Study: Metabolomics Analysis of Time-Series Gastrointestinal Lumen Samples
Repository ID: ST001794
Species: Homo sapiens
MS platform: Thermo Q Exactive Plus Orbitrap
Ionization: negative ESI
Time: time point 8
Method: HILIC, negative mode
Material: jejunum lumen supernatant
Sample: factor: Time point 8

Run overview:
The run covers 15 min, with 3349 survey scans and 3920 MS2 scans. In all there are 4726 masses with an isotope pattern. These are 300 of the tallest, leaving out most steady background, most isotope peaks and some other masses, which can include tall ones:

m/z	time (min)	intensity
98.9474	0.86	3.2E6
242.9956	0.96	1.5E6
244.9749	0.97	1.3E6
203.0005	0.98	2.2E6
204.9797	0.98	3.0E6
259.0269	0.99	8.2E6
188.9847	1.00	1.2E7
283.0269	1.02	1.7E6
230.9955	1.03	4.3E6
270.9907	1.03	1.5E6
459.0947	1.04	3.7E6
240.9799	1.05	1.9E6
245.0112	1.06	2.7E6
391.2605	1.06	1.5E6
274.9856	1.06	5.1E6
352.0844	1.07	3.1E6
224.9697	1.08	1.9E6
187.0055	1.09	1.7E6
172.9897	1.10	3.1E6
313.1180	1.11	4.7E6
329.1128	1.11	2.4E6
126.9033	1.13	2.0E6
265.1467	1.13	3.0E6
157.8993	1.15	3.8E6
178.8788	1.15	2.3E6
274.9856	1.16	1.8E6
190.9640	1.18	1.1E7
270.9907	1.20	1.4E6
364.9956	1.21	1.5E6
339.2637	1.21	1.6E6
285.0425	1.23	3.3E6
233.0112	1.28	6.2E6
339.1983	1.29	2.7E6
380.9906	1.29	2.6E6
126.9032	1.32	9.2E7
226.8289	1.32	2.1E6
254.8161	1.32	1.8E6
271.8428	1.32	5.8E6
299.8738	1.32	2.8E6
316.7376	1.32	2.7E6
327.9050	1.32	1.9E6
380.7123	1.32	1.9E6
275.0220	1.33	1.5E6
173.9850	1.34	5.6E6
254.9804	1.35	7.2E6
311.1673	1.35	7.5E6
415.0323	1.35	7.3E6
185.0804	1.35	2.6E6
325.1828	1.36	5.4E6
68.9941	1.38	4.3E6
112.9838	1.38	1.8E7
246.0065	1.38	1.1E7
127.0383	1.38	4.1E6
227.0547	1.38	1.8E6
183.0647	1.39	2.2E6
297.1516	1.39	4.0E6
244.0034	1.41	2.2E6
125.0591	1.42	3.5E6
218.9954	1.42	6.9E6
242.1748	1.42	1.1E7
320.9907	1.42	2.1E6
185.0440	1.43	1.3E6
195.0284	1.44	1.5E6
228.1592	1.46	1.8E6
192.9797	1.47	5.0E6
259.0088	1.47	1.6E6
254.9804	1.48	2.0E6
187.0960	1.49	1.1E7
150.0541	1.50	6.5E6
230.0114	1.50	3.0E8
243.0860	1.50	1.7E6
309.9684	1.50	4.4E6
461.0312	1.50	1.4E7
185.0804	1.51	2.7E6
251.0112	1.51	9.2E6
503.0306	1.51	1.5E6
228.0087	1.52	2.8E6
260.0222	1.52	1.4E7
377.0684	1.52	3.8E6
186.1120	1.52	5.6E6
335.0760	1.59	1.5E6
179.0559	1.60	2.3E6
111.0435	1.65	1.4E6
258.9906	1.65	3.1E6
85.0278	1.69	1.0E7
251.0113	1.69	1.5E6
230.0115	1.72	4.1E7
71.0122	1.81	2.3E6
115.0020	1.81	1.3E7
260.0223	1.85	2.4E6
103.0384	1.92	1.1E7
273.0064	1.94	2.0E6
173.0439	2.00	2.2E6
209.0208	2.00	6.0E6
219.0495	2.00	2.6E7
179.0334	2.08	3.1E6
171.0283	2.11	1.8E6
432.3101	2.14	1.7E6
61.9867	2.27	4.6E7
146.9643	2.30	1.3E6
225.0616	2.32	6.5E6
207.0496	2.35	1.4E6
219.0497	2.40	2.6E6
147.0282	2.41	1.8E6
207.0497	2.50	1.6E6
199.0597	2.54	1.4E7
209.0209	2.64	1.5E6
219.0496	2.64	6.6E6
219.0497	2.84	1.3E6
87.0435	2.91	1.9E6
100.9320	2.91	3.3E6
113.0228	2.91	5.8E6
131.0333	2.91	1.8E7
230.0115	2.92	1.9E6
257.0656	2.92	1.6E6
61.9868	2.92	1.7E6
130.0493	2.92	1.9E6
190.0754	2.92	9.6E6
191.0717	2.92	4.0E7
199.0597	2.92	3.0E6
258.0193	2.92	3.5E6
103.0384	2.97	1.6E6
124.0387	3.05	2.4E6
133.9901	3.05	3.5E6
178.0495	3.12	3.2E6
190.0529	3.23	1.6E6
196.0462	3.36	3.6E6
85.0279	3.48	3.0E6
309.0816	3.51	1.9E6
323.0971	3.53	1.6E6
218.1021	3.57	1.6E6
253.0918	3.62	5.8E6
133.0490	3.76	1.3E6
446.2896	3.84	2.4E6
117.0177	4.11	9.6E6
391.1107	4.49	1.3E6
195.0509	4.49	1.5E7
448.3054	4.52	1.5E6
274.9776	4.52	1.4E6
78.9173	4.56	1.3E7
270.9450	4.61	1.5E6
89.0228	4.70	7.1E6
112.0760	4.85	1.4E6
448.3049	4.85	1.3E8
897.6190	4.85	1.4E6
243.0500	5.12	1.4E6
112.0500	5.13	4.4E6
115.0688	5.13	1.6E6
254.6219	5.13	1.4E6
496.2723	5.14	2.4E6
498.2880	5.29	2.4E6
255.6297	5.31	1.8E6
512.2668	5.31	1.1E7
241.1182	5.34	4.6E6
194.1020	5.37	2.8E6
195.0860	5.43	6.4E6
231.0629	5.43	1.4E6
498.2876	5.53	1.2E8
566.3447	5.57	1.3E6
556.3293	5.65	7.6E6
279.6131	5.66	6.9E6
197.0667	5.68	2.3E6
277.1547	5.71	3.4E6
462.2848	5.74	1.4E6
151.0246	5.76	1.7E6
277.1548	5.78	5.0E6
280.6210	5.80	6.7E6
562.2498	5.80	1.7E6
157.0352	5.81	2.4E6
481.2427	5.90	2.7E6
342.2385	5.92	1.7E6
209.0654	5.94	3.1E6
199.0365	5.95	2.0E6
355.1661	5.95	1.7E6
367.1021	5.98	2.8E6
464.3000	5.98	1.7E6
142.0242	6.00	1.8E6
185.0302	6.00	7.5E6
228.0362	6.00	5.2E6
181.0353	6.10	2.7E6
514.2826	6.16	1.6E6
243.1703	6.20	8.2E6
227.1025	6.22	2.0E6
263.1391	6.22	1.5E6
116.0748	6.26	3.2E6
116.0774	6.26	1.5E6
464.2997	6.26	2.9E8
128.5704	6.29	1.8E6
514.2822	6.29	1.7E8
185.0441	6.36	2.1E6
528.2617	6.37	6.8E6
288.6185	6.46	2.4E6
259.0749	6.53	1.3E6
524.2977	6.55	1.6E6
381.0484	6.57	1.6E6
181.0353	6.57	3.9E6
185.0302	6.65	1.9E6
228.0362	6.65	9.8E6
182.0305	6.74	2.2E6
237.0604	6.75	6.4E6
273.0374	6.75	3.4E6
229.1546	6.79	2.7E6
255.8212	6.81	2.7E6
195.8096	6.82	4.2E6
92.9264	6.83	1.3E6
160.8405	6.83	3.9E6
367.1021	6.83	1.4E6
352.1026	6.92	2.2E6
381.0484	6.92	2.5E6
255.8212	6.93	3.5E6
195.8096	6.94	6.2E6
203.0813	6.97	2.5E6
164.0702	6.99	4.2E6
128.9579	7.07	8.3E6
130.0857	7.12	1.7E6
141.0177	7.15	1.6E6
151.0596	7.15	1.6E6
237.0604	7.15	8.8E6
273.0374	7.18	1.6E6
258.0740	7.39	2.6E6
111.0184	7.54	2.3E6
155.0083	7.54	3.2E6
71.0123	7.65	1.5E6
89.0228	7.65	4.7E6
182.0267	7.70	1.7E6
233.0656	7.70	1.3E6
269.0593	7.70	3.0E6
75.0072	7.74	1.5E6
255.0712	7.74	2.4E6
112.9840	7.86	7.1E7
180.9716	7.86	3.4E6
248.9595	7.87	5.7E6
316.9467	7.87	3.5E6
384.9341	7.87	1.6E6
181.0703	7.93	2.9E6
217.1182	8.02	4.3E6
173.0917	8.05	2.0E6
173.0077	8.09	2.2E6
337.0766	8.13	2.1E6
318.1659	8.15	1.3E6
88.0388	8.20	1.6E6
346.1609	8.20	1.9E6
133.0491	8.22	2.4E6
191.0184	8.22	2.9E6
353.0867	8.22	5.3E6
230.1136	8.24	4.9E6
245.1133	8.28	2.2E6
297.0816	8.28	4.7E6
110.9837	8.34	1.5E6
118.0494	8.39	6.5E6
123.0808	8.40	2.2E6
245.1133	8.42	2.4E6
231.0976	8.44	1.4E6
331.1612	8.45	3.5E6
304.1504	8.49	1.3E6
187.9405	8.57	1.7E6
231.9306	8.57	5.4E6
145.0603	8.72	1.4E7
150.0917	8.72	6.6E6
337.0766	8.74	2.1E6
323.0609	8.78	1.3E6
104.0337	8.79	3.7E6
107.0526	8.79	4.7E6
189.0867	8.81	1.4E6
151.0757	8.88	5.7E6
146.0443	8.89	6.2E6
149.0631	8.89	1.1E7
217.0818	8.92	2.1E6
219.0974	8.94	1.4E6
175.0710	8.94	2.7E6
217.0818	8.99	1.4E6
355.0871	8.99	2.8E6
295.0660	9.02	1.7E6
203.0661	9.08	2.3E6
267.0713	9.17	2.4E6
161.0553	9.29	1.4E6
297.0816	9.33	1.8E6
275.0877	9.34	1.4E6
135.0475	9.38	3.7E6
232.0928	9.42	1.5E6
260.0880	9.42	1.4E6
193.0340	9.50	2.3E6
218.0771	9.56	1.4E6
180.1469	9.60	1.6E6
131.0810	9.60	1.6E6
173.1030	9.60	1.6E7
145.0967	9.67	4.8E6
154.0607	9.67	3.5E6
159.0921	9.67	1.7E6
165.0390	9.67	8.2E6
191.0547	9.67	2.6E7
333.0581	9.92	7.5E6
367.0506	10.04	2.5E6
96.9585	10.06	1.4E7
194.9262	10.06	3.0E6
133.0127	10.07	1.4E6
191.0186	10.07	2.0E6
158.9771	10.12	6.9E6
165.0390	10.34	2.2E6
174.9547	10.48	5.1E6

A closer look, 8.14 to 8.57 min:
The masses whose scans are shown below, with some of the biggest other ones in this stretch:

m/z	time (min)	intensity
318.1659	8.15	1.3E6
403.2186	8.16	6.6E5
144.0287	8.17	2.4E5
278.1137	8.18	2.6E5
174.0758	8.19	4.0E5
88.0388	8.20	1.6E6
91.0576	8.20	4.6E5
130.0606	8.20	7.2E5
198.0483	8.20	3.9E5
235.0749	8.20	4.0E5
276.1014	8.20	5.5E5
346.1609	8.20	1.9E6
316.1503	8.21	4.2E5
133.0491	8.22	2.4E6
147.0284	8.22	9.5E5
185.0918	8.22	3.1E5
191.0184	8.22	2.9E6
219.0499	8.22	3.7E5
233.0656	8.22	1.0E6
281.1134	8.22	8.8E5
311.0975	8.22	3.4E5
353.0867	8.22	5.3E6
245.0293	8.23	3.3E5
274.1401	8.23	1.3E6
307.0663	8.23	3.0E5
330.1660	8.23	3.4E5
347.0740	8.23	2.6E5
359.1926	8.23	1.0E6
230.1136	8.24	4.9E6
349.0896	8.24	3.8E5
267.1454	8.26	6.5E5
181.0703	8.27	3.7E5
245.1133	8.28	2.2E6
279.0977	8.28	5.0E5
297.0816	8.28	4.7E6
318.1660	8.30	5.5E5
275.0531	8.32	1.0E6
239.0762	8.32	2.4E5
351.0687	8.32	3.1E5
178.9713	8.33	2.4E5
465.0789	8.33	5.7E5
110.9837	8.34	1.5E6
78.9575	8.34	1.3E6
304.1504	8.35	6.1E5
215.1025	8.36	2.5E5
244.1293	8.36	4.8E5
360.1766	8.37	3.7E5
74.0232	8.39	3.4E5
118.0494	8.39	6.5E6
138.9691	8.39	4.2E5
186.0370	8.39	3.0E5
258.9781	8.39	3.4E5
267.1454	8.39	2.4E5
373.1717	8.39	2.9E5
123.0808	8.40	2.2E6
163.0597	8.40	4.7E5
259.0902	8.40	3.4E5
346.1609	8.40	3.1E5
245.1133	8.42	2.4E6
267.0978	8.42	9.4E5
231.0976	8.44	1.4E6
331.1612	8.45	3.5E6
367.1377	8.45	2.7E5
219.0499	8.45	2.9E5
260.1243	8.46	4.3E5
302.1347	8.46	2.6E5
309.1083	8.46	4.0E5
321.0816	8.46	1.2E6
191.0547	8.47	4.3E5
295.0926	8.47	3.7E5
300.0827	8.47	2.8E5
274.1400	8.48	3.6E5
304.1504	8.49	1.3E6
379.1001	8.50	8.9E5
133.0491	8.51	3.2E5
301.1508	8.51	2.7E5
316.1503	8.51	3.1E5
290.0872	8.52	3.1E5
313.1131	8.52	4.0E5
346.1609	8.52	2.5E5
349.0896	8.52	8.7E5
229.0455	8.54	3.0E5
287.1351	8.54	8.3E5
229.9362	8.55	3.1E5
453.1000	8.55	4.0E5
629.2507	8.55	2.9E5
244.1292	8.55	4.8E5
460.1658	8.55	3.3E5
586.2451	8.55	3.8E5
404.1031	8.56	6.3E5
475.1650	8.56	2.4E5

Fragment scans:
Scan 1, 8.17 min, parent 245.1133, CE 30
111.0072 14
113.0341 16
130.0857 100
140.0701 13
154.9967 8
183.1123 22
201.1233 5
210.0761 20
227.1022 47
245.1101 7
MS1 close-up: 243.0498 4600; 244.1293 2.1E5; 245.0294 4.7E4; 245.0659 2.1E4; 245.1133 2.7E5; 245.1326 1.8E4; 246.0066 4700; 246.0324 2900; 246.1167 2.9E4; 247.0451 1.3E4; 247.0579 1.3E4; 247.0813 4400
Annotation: Ion C10H17N2O5-, likely [M-H]- of C10H18N2O5; structure open. Estimated probability 0.98. Class: Carboxylic acids and derivatives.
Peaks: 111.0072 C5H3O3-; 113.0341 C4H5N2O2-; 130.0857 C6H12NO2-; 140.0701 C7H10NO2-; 183.1123 C9H15N2O2- (loss of CH2O3); 201.1233 C9H17N2O3- (loss of CO2); 210.0761 C10H12NO4- (loss of H2O + NH3); 227.1022 C10H15N2O4- (loss of H2O); 245.1101 C10H17N2O5- (precursor)
Candidates for C10H18N2O5 [M-H]-, with the chance of each: aspartylleucine, CC(C)CC(NC(=O)C(N)CC(=O)O)C(=O)O, p=0.16; Asp-Ile, CCC(C)C(NC(=O)C(N)CC(=O)O)C(=O)O, p=0.14; not listed, p=0.70

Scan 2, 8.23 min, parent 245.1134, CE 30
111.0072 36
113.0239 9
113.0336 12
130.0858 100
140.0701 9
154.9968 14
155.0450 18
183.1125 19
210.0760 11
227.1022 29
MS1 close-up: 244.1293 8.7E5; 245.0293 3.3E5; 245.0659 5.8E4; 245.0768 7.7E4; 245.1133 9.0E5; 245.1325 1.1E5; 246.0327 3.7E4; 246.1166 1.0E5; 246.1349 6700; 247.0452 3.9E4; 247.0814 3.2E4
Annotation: Ion C10H17N2O5-, likely [M-H]- of C10H18N2O5; structure open. Estimated probability 0.95. Class: Carboxylic acids and derivatives.
Peaks: 111.0072 C5H3O3-; 113.0239 C5H5O3-; 113.0336 C4H5N2O2-; 130.0858 C6H12NO2-; 140.0701 C7H10NO2-; 155.0450 C6H7N2O3- (loss of C4H10O2); 183.1125 C9H15N2O2- (loss of CH2O3); 210.0760 C10H12NO4- (loss of H2O + NH3); 227.1022 C10H15N2O4- (loss of H2O)
Candidates for C10H18N2O5 [M-H]-, with the chance of each: aspartylleucine, CC(C)CC(NC(=O)C(N)CC(=O)O)C(=O)O, p=0.16; Asp-Ile, CCC(C)C(NC(=O)C(N)CC(=O)O)C(=O)O, p=0.14; not listed, p=0.70

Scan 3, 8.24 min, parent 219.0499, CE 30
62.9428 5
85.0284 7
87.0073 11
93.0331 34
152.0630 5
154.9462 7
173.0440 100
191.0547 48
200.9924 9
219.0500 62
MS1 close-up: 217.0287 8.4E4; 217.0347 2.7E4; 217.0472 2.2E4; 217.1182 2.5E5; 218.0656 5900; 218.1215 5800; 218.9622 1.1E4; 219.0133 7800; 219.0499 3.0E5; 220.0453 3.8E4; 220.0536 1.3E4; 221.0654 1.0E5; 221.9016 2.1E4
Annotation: Composition C8H11O7-; not identified further. Estimated probability 1.00.
Peaks: 85.0284 C4H5O2-; 87.0073 C3H3O3-; 93.0331 C6H5O-; 173.0440 C7H9O5- (loss of CH2O2); 191.0547 C7H11O6- (loss of CO); 219.0500 C8H11O7- (precursor)

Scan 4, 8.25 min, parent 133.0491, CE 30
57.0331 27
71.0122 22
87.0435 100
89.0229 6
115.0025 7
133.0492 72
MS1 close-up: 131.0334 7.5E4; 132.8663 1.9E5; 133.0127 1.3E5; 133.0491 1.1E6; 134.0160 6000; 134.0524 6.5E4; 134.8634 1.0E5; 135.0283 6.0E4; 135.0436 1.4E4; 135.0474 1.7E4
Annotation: Composition C5H9O4-; not identified further. Estimated probability 0.92.
Peaks: 57.0331 C3H5O- (loss of C2H4O3); 71.0122 C3H3O2- (loss of C2H6O2); 87.0435 C4H7O2- (loss of CH2O2); 89.0229 C3H5O3- (loss of C2H4O); 133.0492 C5H9O4- (precursor)

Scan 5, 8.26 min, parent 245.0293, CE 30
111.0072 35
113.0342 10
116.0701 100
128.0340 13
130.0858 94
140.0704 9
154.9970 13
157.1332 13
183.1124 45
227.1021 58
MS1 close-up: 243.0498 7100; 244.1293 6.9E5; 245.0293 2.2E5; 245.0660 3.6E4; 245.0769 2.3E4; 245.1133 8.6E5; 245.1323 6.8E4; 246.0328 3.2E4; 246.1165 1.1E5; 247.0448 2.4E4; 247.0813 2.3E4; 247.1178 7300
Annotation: Tentative composition C9H9O8-. This scan alone may not settle the call. Much of the strong signal is not assigned to this ion. The spectrum may be mixed.

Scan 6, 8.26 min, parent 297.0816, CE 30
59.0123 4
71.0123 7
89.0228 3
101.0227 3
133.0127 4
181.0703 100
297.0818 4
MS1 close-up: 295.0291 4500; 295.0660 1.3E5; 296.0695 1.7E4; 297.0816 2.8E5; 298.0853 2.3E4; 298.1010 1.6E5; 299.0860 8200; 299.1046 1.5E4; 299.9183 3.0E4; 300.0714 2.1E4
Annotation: Composition C10H17O10-; not identified further. Estimated probability 1.00.
Peaks: 71.0123 C3H3O2-; 133.0127 C4H5O5-; 181.0703 C6H13O6-; 297.0818 C10H17O10- (precursor)

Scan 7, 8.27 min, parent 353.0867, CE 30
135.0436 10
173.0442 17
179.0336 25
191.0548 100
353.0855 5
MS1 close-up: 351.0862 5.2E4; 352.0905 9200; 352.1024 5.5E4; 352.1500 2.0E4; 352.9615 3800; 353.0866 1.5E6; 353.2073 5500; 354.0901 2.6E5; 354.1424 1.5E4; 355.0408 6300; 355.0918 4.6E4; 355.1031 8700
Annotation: C16H18O9, seen as [M-H]-. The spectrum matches Chlorogenic Acid, c1c(C=CC(=O)OC2CC(O)(C(=O)O)CC(O)C2O)ccc(O)c1O (MSI level 2). Compound class: Organooxygen compounds.
Peaks: 135.0436 C8H7O2-; 173.0442 C7H9O5-; 179.0336 C9H7O4- caffeate; 191.0548 C7H11O6- quinate; 353.0855 C16H17O9- (precursor)

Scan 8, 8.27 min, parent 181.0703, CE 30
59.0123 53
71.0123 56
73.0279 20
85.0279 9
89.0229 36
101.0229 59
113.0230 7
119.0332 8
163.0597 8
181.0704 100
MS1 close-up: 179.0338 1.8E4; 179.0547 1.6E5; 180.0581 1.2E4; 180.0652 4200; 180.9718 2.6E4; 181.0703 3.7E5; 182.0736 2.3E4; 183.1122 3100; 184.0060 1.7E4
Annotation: Tentative: Mannitol (C6H14O6, [M-H]-), OCC(O)C(O)C(O)C(O)CO, or a close isomer. Belongs to Organooxygen compounds.
Peaks: 59.0123 C2H3O2-; 71.0123 C3H3O2-; 73.0279 C3H5O2-; 85.0279 C4H5O2-; 89.0229 C3H5O3- (loss of C3H8O3); 101.0229 C4H5O3-; 113.0230 C5H5O3-; 119.0332 C4H7O4- (loss of C2H6O2); 163.0597 C6H11O5- (loss of H2O); 181.0704 C6H13O6- (precursor)

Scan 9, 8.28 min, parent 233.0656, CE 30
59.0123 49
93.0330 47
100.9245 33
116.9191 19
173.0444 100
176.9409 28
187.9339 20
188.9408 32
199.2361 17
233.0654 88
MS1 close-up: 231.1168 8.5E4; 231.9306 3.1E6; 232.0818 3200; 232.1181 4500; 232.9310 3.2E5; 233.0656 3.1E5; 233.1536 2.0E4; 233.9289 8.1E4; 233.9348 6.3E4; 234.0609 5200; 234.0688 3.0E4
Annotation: Composition C9H13O7-; not identified further. Estimated probability 1.00. Class: Organooxygen compounds.
Peaks: 59.0123 C2H3O2-; 93.0330 C6H5O-; 173.0444 C7H9O5- (loss of C2H4O2); 233.0654 C9H13O7- (precursor)

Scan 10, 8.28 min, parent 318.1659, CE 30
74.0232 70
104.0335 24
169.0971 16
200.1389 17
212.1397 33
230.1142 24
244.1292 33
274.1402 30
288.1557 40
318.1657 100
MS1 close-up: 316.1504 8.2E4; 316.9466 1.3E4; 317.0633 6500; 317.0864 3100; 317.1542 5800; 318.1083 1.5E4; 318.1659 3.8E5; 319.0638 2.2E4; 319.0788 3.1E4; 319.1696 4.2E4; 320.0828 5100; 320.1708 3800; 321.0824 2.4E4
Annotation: Composition C13H24N3O6-; not identified further. Estimated probability 1.00. Class: Polypeptides.
Peaks: 74.0232 C2H4NO2-; 104.0335 C3H6NO3-; 169.0971 C8H13N2O2-; 200.1389 C9H18N3O2-; 288.1557 C12H22N3O5- (loss of CH2O); 318.1657 C13H24N3O6- (precursor)

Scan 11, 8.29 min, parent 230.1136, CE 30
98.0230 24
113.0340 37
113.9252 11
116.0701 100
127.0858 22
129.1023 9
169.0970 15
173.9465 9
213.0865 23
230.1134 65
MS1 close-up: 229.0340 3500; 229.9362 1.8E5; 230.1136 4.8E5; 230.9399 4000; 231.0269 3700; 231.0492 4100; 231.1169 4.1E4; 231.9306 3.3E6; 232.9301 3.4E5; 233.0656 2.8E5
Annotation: Composition C9H16N3O4-; not identified further. Estimated probability 1.00. Class: Carboxylic acids and derivatives.
Peaks: 98.0230 C4H4NO2-; 113.0340 C4H5N2O2-; 116.0701 C5H10NO2-; 127.0858 C6H11N2O-; 129.1023 C6H13N2O-; 169.0970 C8H13N2O2- (loss of CH3NO2); 213.0865 C9H13N2O4- (loss of NH3); 230.1134 C9H16N3O4- (precursor)

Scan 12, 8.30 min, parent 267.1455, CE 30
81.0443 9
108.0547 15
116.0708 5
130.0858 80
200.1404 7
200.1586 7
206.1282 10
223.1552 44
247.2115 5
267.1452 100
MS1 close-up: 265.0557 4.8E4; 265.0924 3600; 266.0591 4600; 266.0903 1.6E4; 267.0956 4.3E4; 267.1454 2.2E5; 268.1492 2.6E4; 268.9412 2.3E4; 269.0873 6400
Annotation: Ion C12H19N4O3-, likely [M-H]- of C12H20N4O3; structure open. Estimated probability 0.97. Class: Carboxylic acids and derivatives.
Peaks: 81.0443 C4H5N2-; 108.0547 C5H6N3-; 116.0708 C5H10NO2-; 130.0858 C6H12NO2-; 206.1282 C11H16N3O- (loss of CH3NO2); 223.1552 C11H19N4O- (loss of CO2); 267.1452 C12H19N4O3- (precursor)
Candidates for C12H20N4O3 [M-H]-, with the chance of each: Histidinyl-Leucine, CC(C)CC(NC(=O)C(N)Cc1c[nH]cn1)C(=O)O, p=0.11; Histidinyl-Isoleucine, CCC(C)C(NC(=O)C(N)Cc1c[nH]cn1)C(=O)O, p=0.08; not listed, p=0.81

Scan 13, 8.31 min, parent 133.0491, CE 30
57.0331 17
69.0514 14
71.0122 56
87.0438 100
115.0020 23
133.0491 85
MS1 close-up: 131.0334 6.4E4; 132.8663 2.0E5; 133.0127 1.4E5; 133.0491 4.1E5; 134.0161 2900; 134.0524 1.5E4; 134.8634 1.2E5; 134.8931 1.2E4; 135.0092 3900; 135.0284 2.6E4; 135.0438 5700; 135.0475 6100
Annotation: Composition C5H9O4-; not identified further. Estimated probability 0.92.
Peaks: 57.0331 C3H5O- (loss of C2H4O3); 71.0122 C3H3O2- (loss of C2H6O2); 87.0438 C4H7O2- (loss of CH2O2); 133.0491 C5H9O4- (precursor)

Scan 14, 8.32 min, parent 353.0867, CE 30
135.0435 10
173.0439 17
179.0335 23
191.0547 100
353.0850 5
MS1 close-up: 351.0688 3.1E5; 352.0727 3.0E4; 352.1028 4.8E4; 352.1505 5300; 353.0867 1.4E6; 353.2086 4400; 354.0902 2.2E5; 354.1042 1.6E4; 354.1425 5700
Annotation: [M-H]- of Chlorogenic Acid (C16H18O9); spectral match. O=C(C=Cc1ccc(O)c(O)c1)OC1CC(O)(C(=O)O)CC(O)C1O. Belongs to Organic oxygen compounds / Organooxygen compounds.
Peaks: 135.0435 C8H7O2-; 173.0439 C7H9O5-; 179.0335 C9H7O4- caffeate; 191.0547 C7H11O6- quinate; 353.0850 C16H17O9- (precursor)

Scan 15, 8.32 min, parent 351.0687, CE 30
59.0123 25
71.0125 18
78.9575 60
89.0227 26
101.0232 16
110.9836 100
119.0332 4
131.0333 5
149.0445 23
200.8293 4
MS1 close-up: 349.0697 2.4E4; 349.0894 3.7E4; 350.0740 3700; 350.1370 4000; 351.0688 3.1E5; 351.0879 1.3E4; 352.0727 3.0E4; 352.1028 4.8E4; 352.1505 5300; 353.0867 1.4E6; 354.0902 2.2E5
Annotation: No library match. Formula candidates: C9H20O12P- 0.61; C10H16N4O8P- 0.37. The first would be C9H21O12P as [M-H]-. If C9H20O12P-: fragments: 149.0445 C5H9O5-, 131.0333 C5H7O4-, 119.0332 C4H7O4-, 110.9836 CH4O4P-, 101.0232 C4H5O3-, 89.0227 C3H5O3-, 78.9575 O3P-, 71.0125 C3H3O2-, 59.0123 C2H3O2-.

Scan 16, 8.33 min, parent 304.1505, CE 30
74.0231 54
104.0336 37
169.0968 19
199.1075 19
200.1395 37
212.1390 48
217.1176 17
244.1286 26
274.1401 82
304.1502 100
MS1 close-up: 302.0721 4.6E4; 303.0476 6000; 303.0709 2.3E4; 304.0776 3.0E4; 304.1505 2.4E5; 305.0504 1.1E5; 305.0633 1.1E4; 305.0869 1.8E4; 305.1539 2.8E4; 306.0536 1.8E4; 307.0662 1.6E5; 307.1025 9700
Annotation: Composition C12H22N3O6-; not identified further. Estimated probability 1.00. Class: Polypeptides.
Peaks: 74.0231 C2H4NO2-; 104.0336 C3H6NO3-; 169.0968 C8H13N2O2-; 199.1075 C9H15N2O3-; 200.1395 C9H18N3O2-; 212.1390 C10H18N3O2- (loss of C2H4O4); 217.1176 C9H17N2O4- (loss of C3H5NO2); 244.1286 C10H18N3O4- (loss of C2H4O2); 274.1401 C11H20N3O5- (loss of CH2O); 304.1502 C12H22N3O6- (precursor)

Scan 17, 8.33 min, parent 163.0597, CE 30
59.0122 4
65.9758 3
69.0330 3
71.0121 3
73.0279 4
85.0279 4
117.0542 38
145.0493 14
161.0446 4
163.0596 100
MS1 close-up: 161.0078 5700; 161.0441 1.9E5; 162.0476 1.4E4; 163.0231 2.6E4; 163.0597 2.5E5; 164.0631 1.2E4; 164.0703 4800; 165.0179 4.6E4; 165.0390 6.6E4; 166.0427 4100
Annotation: Composition C6H11O5-; not identified further. Estimated probability 1.00.
Peaks: 59.0122 C2H3O2-; 69.0330 C4H5O- (loss of C2H6O4); 71.0121 C3H3O2- (loss of C3H8O3); 73.0279 C3H5O2- (loss of C3H6O3); 85.0279 C4H5O2- (loss of C2H6O3); 117.0542 C5H9O3- (loss of CH2O2); 145.0493 C6H9O4- (loss of H2O); 163.0596 C6H11O5- (precursor)

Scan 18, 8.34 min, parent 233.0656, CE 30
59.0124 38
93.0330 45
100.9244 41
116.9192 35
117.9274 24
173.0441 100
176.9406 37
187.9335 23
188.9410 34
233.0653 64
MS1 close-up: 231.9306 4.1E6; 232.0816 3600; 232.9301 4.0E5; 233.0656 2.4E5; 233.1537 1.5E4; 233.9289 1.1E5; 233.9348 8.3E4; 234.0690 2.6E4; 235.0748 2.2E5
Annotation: Composition C9H13O7-; not identified further. The spectrum may be mixed.

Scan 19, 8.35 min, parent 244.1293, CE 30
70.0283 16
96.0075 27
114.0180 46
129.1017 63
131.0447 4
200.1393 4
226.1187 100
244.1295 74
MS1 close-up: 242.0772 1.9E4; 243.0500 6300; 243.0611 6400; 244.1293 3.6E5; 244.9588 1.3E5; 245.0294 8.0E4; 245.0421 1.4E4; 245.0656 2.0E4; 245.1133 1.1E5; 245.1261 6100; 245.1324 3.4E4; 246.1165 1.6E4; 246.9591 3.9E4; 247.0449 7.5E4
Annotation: Appears at about the same time as scan 16, which has this ion among its fragments, so it may be a piece broken off in the ion source. From this scan alone: Composition C10H18N3O4-; not identified further. Estimated probability 1.00. Class: Carboxylic acids and derivatives.
Peaks: 70.0283 C3H4NO-; 96.0075 C4H2NO2-; 114.0180 C4H4NO3-; 129.1017 C6H13N2O-; 200.1393 C9H18N3O2- (loss of CO2); 226.1187 C10H16N3O3- (loss of H2O); 244.1295 C10H18N3O4- (precursor)

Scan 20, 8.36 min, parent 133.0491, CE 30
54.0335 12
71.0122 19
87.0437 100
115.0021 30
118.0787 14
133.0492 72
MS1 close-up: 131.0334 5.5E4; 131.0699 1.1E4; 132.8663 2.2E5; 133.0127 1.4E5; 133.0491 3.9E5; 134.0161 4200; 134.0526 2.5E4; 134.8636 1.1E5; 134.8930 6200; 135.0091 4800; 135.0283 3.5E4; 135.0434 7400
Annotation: Tentative composition C5H9O4-. Estimated probability 0.89.
Peaks: 71.0122 C3H3O2- (loss of C2H6O2); 87.0437 C4H7O2- (loss of CH2O2); 133.0492 C5H9O4- (precursor)

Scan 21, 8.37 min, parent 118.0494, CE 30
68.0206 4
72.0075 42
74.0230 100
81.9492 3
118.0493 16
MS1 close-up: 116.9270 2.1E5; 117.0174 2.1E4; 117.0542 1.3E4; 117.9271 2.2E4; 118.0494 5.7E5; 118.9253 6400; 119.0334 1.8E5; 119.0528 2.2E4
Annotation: Ion C4H8NO3-, likely [M-H]- of C4H9NO3; structure open. This scan alone may not settle the call. Estimated probability 0.85.
Peaks: 72.0075 C2H2NO2- (loss of C2H6O); 74.0230 C2H4NO2- (loss of C2H4O); 118.0493 C4H8NO3- (precursor)
Candidates for C4H9NO3 [M-H]-, with the chance of each: threonine, CC(O)C(N)C(=O)O, p=0.33; 2,3-dihydroxybutanamide, CC(O)C(O)C(N)=O, p=0.14; O-methylserine, COCC(N)C(=O)O, p=0.08; not listed, p=0.45

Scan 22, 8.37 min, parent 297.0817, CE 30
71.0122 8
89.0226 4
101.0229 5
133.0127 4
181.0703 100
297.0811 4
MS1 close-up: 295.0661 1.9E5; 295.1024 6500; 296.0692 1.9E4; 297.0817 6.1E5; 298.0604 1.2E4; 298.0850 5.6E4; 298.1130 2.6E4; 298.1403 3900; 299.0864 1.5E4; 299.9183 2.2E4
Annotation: Ion C10H17O10-, likely [M-H]- of C10H18O10; structure open. Estimated probability 0.99.
Peaks: 71.0122 C3H3O2-; 89.0226 C3H5O3-; 101.0229 C4H5O3-; 133.0127 C4H5O5-; 181.0703 C6H13O6-; 297.0811 C10H17O10- (precursor)
Candidates for C10H18O10 [M-H]-, with the chance of each: O=C(O)CC(OCC(O)C(O)C(O)C(O)CO)C(=O)O, p=0.25; O=C(O)CC(O)C(=O)OCC(O)C(O)C(O)C(O)CO, p=0.22; O=C(CC(O)C(=O)O)OCC(O)C(O)C(O)C(O)CO, p=0.11; not listed, p=0.42

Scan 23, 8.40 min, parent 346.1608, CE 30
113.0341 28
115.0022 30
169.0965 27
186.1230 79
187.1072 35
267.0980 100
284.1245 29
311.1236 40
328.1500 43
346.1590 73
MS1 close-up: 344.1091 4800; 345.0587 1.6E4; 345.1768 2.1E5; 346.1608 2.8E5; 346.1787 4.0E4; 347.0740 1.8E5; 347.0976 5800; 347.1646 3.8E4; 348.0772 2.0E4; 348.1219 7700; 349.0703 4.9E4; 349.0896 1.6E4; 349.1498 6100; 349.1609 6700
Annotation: Ion C14H24N3O7-, likely [M-H]- of C14H25N3O7; structure open. Estimated probability 0.92. Class: Polypeptides.
Peaks: 113.0341 C4H5N2O2-; 115.0022 C4H3O4-; 169.0965 C8H13N2O2-; 186.1230 C8H16N3O2-; 187.1072 C8H15N2O3-; 267.0980 C12H15N2O5-; 311.1236 C14H19N2O6- (loss of H2O + NH3); 328.1500 C14H22N3O6- (loss of H2O); 346.1590 C14H24N3O7- (precursor)
Candidates for C14H25N3O7 [M-H]-, with the chance of each: Asp-Ile-Thr, CCC(C)C(NC(=O)C(N)CC(=O)O)C(=O)NC(C(=O)O)C(C)O, p=0.16; Asp-Leu-Thr, CC(C)CC(NC(=O)C(N)CC(=O)O)C(=O)NC(C(=O)O)C(C)O, p=0.16; not listed, p=0.68

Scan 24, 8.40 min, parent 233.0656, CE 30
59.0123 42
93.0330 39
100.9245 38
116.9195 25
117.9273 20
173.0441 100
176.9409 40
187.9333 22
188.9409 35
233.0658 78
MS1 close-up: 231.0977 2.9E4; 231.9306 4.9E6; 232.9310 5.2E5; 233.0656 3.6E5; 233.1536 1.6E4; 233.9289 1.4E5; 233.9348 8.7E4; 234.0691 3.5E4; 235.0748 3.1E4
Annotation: Composition C9H13O7-; not identified further. The spectrum may be mixed.

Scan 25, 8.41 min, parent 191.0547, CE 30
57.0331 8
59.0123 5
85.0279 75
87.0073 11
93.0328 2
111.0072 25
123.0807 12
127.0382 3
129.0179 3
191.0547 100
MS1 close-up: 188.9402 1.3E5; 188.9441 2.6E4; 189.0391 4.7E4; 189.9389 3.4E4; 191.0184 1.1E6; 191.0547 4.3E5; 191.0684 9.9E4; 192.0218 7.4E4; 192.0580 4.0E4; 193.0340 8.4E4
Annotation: Level 3: C7H12O6 | [M-H]- | Quinic acid or isomer | O=C(O)C1(O)CC(O)C(O)C(O)C1. Class: Organic oxygen compounds / Organooxygen compounds.
Peaks: 59.0123 C2H3O2-; 85.0279 C4H5O2-; 87.0073 C3H3O3-; 93.0328 C6H5O-; 127.0382 C6H7O3- (loss of CH2O2 + H2O); 191.0547 C7H11O6- (precursor)

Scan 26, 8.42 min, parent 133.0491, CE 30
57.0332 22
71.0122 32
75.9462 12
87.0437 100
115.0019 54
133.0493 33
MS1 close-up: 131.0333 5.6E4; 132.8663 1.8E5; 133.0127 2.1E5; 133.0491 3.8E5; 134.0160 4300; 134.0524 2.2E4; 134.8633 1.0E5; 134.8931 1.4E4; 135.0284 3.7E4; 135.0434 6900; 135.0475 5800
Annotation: Composition C5H9O4-; not identified further. Estimated probability 0.92.
Peaks: 57.0332 C3H5O- (loss of C2H4O3); 71.0122 C3H3O2- (loss of C2H6O2); 87.0437 C4H7O2- (loss of CH2O2); 133.0493 C5H9O4- (precursor)

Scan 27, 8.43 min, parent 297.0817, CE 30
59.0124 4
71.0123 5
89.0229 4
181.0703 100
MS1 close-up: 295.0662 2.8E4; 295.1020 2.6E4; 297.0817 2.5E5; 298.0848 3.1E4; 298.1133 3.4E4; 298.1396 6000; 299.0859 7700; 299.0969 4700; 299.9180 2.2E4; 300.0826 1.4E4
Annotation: Composition C10H17O10-; not identified further. Estimated probability 1.00.
Peaks: 71.0123 C3H3O2-; 89.0229 C3H5O3-; 181.0703 C6H13O6-

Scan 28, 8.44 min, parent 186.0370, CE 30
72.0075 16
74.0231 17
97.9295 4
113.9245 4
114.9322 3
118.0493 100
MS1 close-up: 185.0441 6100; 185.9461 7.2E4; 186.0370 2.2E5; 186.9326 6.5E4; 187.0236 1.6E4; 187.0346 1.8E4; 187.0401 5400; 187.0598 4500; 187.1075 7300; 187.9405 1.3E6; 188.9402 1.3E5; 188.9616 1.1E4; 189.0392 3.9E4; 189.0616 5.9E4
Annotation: Elutes with scan 21, and the two masses fit one molecule, C4H9NO3, as [M-H]- there and [M-H+HCOONa]- here. Without that clue: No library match. Formula: undetermined. Fragments with one fitting formula: 118.0493 C4H8NO3-, 74.0231 C2H4NO2-, 72.0075 C2H2NO2-.

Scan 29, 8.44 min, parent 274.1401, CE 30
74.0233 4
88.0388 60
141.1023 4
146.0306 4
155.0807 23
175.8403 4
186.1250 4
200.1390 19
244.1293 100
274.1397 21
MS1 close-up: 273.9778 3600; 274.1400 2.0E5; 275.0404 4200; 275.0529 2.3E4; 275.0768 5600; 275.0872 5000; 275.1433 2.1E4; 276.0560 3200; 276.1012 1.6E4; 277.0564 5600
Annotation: Composition C11H20N3O5-; not identified further. Estimated probability 0.99. Class: Polypeptides. May be an in-source fragment.
Peaks: 74.0233 C2H4NO2-; 88.0388 C3H6NO2-; 155.0807 C7H11N2O2-; 200.1390 C9H18N3O2- (loss of C2H2O3); 244.1293 C10H18N3O4- (loss of CH2O); 274.1397 C11H20N3O5- (precursor)

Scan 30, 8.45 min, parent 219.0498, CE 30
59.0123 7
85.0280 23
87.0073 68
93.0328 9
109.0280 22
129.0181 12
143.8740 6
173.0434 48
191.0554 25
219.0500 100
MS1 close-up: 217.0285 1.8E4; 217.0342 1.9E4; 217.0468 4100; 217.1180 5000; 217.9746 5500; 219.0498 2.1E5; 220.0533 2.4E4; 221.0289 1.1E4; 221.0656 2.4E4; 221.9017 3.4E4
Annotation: Tentative composition C8H11O7-. Estimated probability 0.89.
Peaks: 59.0123 C2H3O2-; 85.0280 C4H5O2-; 87.0073 C3H3O3-; 93.0328 C6H5O-; 109.0280 C6H5O2-; 129.0181 C5H5O4- (loss of C3H6O3); 173.0434 C7H9O5- (loss of CH2O2); 191.0554 C7H11O6- (loss of CO); 219.0500 C8H11O7- (precursor)

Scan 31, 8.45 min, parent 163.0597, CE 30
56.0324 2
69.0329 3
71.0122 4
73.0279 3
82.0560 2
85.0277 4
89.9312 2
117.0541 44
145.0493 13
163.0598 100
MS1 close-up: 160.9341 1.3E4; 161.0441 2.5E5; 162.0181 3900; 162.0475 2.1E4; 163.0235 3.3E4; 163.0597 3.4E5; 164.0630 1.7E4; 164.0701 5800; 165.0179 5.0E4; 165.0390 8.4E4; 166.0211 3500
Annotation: Composition C6H11O5-; not identified further. Estimated probability 1.00.
Peaks: 69.0329 C4H5O- (loss of C2H6O4); 71.0122 C3H3O2- (loss of C3H8O3); 73.0279 C3H5O2- (loss of C3H6O3); 85.0277 C4H5O2- (loss of C2H6O3); 117.0541 C5H9O3- (loss of CH2O2); 145.0493 C6H9O4- (loss of H2O); 163.0598 C6H11O5- (precursor)

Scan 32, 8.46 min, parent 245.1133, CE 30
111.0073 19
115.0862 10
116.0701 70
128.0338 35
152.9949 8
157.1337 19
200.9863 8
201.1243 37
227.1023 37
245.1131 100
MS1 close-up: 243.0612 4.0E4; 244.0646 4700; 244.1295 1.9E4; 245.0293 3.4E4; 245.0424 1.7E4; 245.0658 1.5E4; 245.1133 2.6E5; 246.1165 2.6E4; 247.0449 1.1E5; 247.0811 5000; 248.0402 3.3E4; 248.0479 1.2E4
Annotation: [M-H]- of C10H18N2O5; a weak lead is Val-Glu, CC(C)C(N)C(=O)NC(CCC(=O)O)C(=O)O or something close to it. Estimated probability 0.56. Class: Carboxylic acids and derivatives.
Peaks: 111.0073 C5H3O3-; 115.0862 C5H11N2O-; 116.0701 C5H10NO2-; 128.0338 C5H6NO3-; 157.1337 C8H17N2O- (loss of C2O4); 227.1023 C10H15N2O4- (loss of H2O); 245.1131 C10H17N2O5- (precursor)

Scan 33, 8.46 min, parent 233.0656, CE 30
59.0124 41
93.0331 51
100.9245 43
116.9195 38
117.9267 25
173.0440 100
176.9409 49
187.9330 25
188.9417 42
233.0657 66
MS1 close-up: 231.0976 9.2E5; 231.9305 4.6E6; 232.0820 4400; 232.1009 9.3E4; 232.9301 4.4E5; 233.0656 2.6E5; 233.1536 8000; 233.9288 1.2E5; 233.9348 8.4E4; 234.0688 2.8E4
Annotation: Composition C9H13O7-; not identified further. Much of the strong signal is not assigned to this ion. The spectrum may be mixed.

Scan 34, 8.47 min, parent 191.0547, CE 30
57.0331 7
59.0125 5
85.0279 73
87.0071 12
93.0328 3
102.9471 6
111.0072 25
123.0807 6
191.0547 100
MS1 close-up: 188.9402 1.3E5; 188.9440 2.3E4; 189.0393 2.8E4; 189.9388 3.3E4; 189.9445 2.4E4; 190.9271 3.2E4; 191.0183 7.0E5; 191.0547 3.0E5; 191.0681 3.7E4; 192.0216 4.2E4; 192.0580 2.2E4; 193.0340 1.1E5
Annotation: Tentative: Quinic acid (C7H12O6, [M-H]-), O=C(O)C1(O)CC(O)C(O)C(O)C1, or a close isomer. Class: Organooxygen compounds.
Peaks: 59.0125 C2H3O2-; 85.0279 C4H5O2-; 87.0071 C3H3O3-; 93.0328 C6H5O-; 191.0547 C7H11O6- (precursor)

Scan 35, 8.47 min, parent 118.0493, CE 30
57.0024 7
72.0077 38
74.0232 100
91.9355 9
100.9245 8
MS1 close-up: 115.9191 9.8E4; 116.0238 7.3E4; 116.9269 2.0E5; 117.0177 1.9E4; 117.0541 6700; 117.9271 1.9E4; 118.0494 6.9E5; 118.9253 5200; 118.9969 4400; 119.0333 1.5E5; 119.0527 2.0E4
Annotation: C4H9NO3, seen as [M-H]-; assigned to threonine, CC(O)C(N)C(=O)O. Estimated probability 0.93. Class: Carboxylic acids and derivatives.
Peaks: 72.0077 C2H2NO2- (loss of C2H6O); 74.0232 C2H4NO2- glycinate
Candidates for C4H9NO3 [M-H]-, with the chance of each: threonine, CC(O)C(N)C(=O)O, p=0.93; not listed, p=0.07

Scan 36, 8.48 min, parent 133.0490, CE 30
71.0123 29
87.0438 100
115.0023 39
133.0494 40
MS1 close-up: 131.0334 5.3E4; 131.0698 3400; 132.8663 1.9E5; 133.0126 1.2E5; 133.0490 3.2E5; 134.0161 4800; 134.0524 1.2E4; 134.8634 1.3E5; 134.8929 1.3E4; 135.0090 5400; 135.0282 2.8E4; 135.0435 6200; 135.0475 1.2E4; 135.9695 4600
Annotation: Tentative composition C5H9O4-. Estimated probability 0.89.
Peaks: 71.0123 C3H3O2- (loss of C2H6O2); 87.0438 C4H7O2- (loss of CH2O2); 133.0494 C5H9O4- (precursor)

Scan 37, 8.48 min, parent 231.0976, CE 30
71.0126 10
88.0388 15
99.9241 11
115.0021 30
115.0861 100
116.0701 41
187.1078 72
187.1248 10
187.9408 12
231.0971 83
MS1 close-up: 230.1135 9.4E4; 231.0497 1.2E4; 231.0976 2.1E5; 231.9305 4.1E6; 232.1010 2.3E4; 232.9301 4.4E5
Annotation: Composition C9H15N2O5-; not identified further. Estimated probability 1.00. Class: Carboxylic acids and derivatives.
Peaks: 71.0126 C3H3O2-; 88.0388 C3H6NO2-; 115.0021 C4H3O4-; 115.0861 C5H11N2O-; 116.0701 C5H10NO2-; 187.1078 C8H15N2O3- (loss of CO2); 231.0971 C9H15N2O5- (precursor)

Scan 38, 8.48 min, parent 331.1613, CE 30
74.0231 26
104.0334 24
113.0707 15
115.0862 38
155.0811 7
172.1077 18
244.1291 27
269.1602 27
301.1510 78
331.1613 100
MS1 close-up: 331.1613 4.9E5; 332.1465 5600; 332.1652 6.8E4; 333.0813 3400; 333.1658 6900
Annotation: Ion C13H23N4O6-, likely [M-H]- of C13H24N4O6; structure open. Estimated probability 0.94. Class: Polypeptides.
Peaks: 74.0231 C2H4NO2-; 104.0334 C3H6NO3-; 113.0707 C5H9N2O-; 115.0862 C5H11N2O-; 155.0811 C7H11N2O2-; 172.1077 C7H14N3O2-; 269.1602 C12H21N4O3- (loss of CH2O3); 301.1510 C12H21N4O5- (loss of CH2O); 331.1613 C13H23N4O6- (precursor)
Candidates for C13H24N4O6 [M-H]-, with the chance of each: CC(NC(=O)CNC(=O)C(N)C(C)C)C(=O)NC(CO)C(=O)O (in silico), p=0.22; not listed, p=0.78

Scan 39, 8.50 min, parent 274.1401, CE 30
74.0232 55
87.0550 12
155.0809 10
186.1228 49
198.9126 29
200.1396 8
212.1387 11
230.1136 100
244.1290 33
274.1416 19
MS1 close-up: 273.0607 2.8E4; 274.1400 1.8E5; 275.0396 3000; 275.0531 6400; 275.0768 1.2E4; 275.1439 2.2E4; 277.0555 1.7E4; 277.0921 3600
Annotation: Composition C11H20N3O5-; not identified further. Estimated probability 1.00. Class: Carboxylic acids and derivatives. May be an in-source fragment.
Peaks: 74.0232 C2H4NO2-; 87.0550 C3H7N2O-; 155.0809 C7H11N2O2-; 186.1228 C8H16N3O2- (loss of C3H4O3); 212.1387 C10H18N3O2- (loss of CH2O3); 244.1290 C10H18N3O4- (loss of CH2O)

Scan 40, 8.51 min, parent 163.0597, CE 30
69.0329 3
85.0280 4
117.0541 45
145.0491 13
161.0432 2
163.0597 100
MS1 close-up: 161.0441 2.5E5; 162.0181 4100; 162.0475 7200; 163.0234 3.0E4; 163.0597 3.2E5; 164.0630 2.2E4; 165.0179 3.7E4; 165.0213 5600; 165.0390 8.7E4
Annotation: Composition C6H11O5-; not identified further. Estimated probability 1.00.
Peaks: 69.0329 C4H5O- (loss of C2H6O4); 85.0280 C4H5O2- (loss of C2H6O3); 117.0541 C5H9O3- (loss of CH2O2); 145.0491 C6H9O4- (loss of H2O); 163.0597 C6H11O5- (precursor)

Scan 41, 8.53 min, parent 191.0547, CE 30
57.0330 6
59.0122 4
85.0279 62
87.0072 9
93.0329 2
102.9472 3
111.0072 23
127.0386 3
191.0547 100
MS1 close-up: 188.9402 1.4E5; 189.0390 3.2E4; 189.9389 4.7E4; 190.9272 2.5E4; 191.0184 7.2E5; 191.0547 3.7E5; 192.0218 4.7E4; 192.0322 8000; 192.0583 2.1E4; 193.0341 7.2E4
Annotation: Tentative: Quinic acid (C7H12O6, [M-H]-), O=C(O)C1(O)CC(O)C(O)C(O)C1, or a close isomer. Belongs to Organic oxygen compounds / Organooxygen compounds.
Peaks: 59.0122 C2H3O2-; 85.0279 C4H5O2-; 87.0072 C3H3O3-; 93.0329 C6H5O-; 127.0386 C6H7O3- (loss of CH2O2 + H2O); 191.0547 C7H11O6- (precursor)

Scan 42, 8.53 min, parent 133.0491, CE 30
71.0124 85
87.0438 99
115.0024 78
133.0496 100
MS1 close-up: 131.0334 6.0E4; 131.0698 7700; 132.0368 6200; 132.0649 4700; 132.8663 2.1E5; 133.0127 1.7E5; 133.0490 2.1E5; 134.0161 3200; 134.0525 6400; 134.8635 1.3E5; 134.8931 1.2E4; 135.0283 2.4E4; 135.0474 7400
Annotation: Tentative composition C5H9O4-. Estimated probability 0.89. The spectrum may be mixed.
Peaks: 71.0124 C3H3O2- (loss of C2H6O2); 87.0438 C4H7O2- (loss of CH2O2); 133.0496 C5H9O4- (precursor)

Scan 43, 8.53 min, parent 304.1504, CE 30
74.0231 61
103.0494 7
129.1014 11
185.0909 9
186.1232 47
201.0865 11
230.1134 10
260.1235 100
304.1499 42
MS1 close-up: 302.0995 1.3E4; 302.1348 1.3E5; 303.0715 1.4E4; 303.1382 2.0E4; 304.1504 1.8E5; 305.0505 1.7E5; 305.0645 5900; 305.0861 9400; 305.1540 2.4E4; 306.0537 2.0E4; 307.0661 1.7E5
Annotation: Composition C12H22N3O6-; not identified further. Estimated probability 1.00. Class: Carboxylic acids and derivatives.
Peaks: 74.0231 C2H4NO2-; 103.0494 C3H7N2O2-; 129.1014 C6H13N2O-; 185.0909 C8H13N2O3-; 186.1232 C8H16N3O2-; 201.0865 C8H13N2O4-; 230.1134 C9H16N3O4- (loss of C3H6O2); 260.1235 C10H18N3O5- (loss of C2H4O); 304.1499 C12H22N3O6- (precursor)

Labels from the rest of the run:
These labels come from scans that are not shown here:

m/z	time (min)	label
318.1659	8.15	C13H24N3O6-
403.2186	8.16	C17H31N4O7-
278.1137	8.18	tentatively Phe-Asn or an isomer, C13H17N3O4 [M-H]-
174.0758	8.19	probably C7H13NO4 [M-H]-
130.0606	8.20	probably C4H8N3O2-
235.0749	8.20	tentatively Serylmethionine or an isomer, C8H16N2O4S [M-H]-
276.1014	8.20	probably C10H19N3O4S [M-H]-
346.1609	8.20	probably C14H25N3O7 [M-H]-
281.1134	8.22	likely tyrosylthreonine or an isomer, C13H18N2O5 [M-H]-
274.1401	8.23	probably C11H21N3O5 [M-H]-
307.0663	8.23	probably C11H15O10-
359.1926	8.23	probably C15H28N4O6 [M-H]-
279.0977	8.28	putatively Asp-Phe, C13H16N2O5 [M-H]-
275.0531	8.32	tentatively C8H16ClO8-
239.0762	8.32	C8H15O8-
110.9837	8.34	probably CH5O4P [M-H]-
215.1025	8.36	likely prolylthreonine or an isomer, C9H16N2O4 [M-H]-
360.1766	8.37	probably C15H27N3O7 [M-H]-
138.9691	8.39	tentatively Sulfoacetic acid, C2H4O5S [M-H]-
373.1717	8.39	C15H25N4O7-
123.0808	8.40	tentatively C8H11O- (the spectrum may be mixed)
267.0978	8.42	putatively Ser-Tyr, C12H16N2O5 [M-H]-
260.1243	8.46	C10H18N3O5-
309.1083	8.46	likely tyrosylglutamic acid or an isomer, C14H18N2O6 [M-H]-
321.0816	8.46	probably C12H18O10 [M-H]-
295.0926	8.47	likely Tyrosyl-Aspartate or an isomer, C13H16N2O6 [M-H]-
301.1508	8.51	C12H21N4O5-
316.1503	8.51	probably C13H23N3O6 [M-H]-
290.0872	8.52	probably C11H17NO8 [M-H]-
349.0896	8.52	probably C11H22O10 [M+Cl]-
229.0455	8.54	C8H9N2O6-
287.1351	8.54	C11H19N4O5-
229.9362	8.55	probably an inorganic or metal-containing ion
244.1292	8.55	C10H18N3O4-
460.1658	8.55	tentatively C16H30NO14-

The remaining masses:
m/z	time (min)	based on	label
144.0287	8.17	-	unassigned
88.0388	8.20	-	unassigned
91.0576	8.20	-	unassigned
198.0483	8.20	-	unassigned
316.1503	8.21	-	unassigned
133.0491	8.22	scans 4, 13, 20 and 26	C5H9O4-
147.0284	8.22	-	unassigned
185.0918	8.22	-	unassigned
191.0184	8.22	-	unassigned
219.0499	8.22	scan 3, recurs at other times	C8H11O7- (perhaps background, or a peak's tail)
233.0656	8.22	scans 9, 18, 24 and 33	C9H13O7-
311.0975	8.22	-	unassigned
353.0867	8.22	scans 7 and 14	putatively Chlorogenic Acid, C16H18O9 [M-H]-
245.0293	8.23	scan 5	tentatively C9H9O8- (the spectrum may be mixed)
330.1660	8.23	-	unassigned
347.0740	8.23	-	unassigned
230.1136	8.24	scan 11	C9H16N3O4-
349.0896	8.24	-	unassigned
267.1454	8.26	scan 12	probably C12H20N4O3 [M-H]-
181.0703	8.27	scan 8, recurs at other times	tentatively Mannitol or an isomer, C6H14O6 [M-H]- (perhaps background, or a peak's tail)
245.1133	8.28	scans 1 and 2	probably C10H18N2O5 [M-H]-
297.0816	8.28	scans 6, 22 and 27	probably C10H18O10 [M-H]-
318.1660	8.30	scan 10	C13H24N3O6-
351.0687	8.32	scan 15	unassigned
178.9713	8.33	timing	probably [M-H+HCOONa]- of the molecule that gives 110.9837 (CH5O4P)
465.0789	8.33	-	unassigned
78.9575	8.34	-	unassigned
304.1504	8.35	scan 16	C12H22N3O6-
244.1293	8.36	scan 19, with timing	C10H18N3O4-, probably an in-source fragment of the molecule that gives 304.1504 (C12H22N3O6-)
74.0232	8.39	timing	probably an in-source fragment of the molecule that gives 118.0494 (threonine)
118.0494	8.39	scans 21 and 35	threonine, C4H9NO3 [M-H]-
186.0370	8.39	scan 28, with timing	probably [M-H+HCOONa]- of the molecule that gives 118.0494 (threonine)
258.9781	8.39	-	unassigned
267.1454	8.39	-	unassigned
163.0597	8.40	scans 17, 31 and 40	C6H11O5-
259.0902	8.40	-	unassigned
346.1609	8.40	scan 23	probably C14H25N3O7 [M-H]-
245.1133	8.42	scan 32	tentatively Val-Glu or an isomer, C10H18N2O5 [M-H]-
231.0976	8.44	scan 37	C9H15N2O5-
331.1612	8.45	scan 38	probably C13H24N4O6 [M-H]-
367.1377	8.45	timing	probably [M+Cl]- of the molecule that gives 331.1612 (C13H24N4O6)
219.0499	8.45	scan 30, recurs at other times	tentatively C8H11O7- (perhaps background, or a peak's tail)
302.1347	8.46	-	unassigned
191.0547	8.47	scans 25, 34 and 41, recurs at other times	tentatively Quinic acid or an isomer, C7H12O6 [M-H]- (perhaps background, or a peak's tail)
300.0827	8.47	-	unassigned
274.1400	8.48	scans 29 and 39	C11H20N3O5-
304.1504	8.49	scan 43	C12H22N3O6-
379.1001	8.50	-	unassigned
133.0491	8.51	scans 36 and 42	tentatively C5H9O4-
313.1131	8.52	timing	probably [M-H]- of the molecule that gives 349.0896 (C11H22O10)
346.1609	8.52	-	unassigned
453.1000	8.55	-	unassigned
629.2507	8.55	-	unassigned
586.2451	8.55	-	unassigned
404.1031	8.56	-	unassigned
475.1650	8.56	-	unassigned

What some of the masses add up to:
- At 8.34 min, 2 masses probably come from one molecule, CH5O4P: 110.9837 [M-H]- and 178.9713 [M-H+HCOONa]-.
- At 8.39 min, 3 masses probably come from one molecule, threonine (C4H9NO3): 118.0494 [M-H]-, 186.0370 [M-H+HCOONa]- and 74.0232 fragment.
- At 8.45 min, 2 masses probably come from one molecule, C13H24N4O6: 331.1612 [M-H]- and 367.1377 [M+Cl]-.
- At 8.52 min, 2 masses probably come from one molecule, C11H22O10: 349.0896 [M+Cl]- and 313.1131 [M-H]-.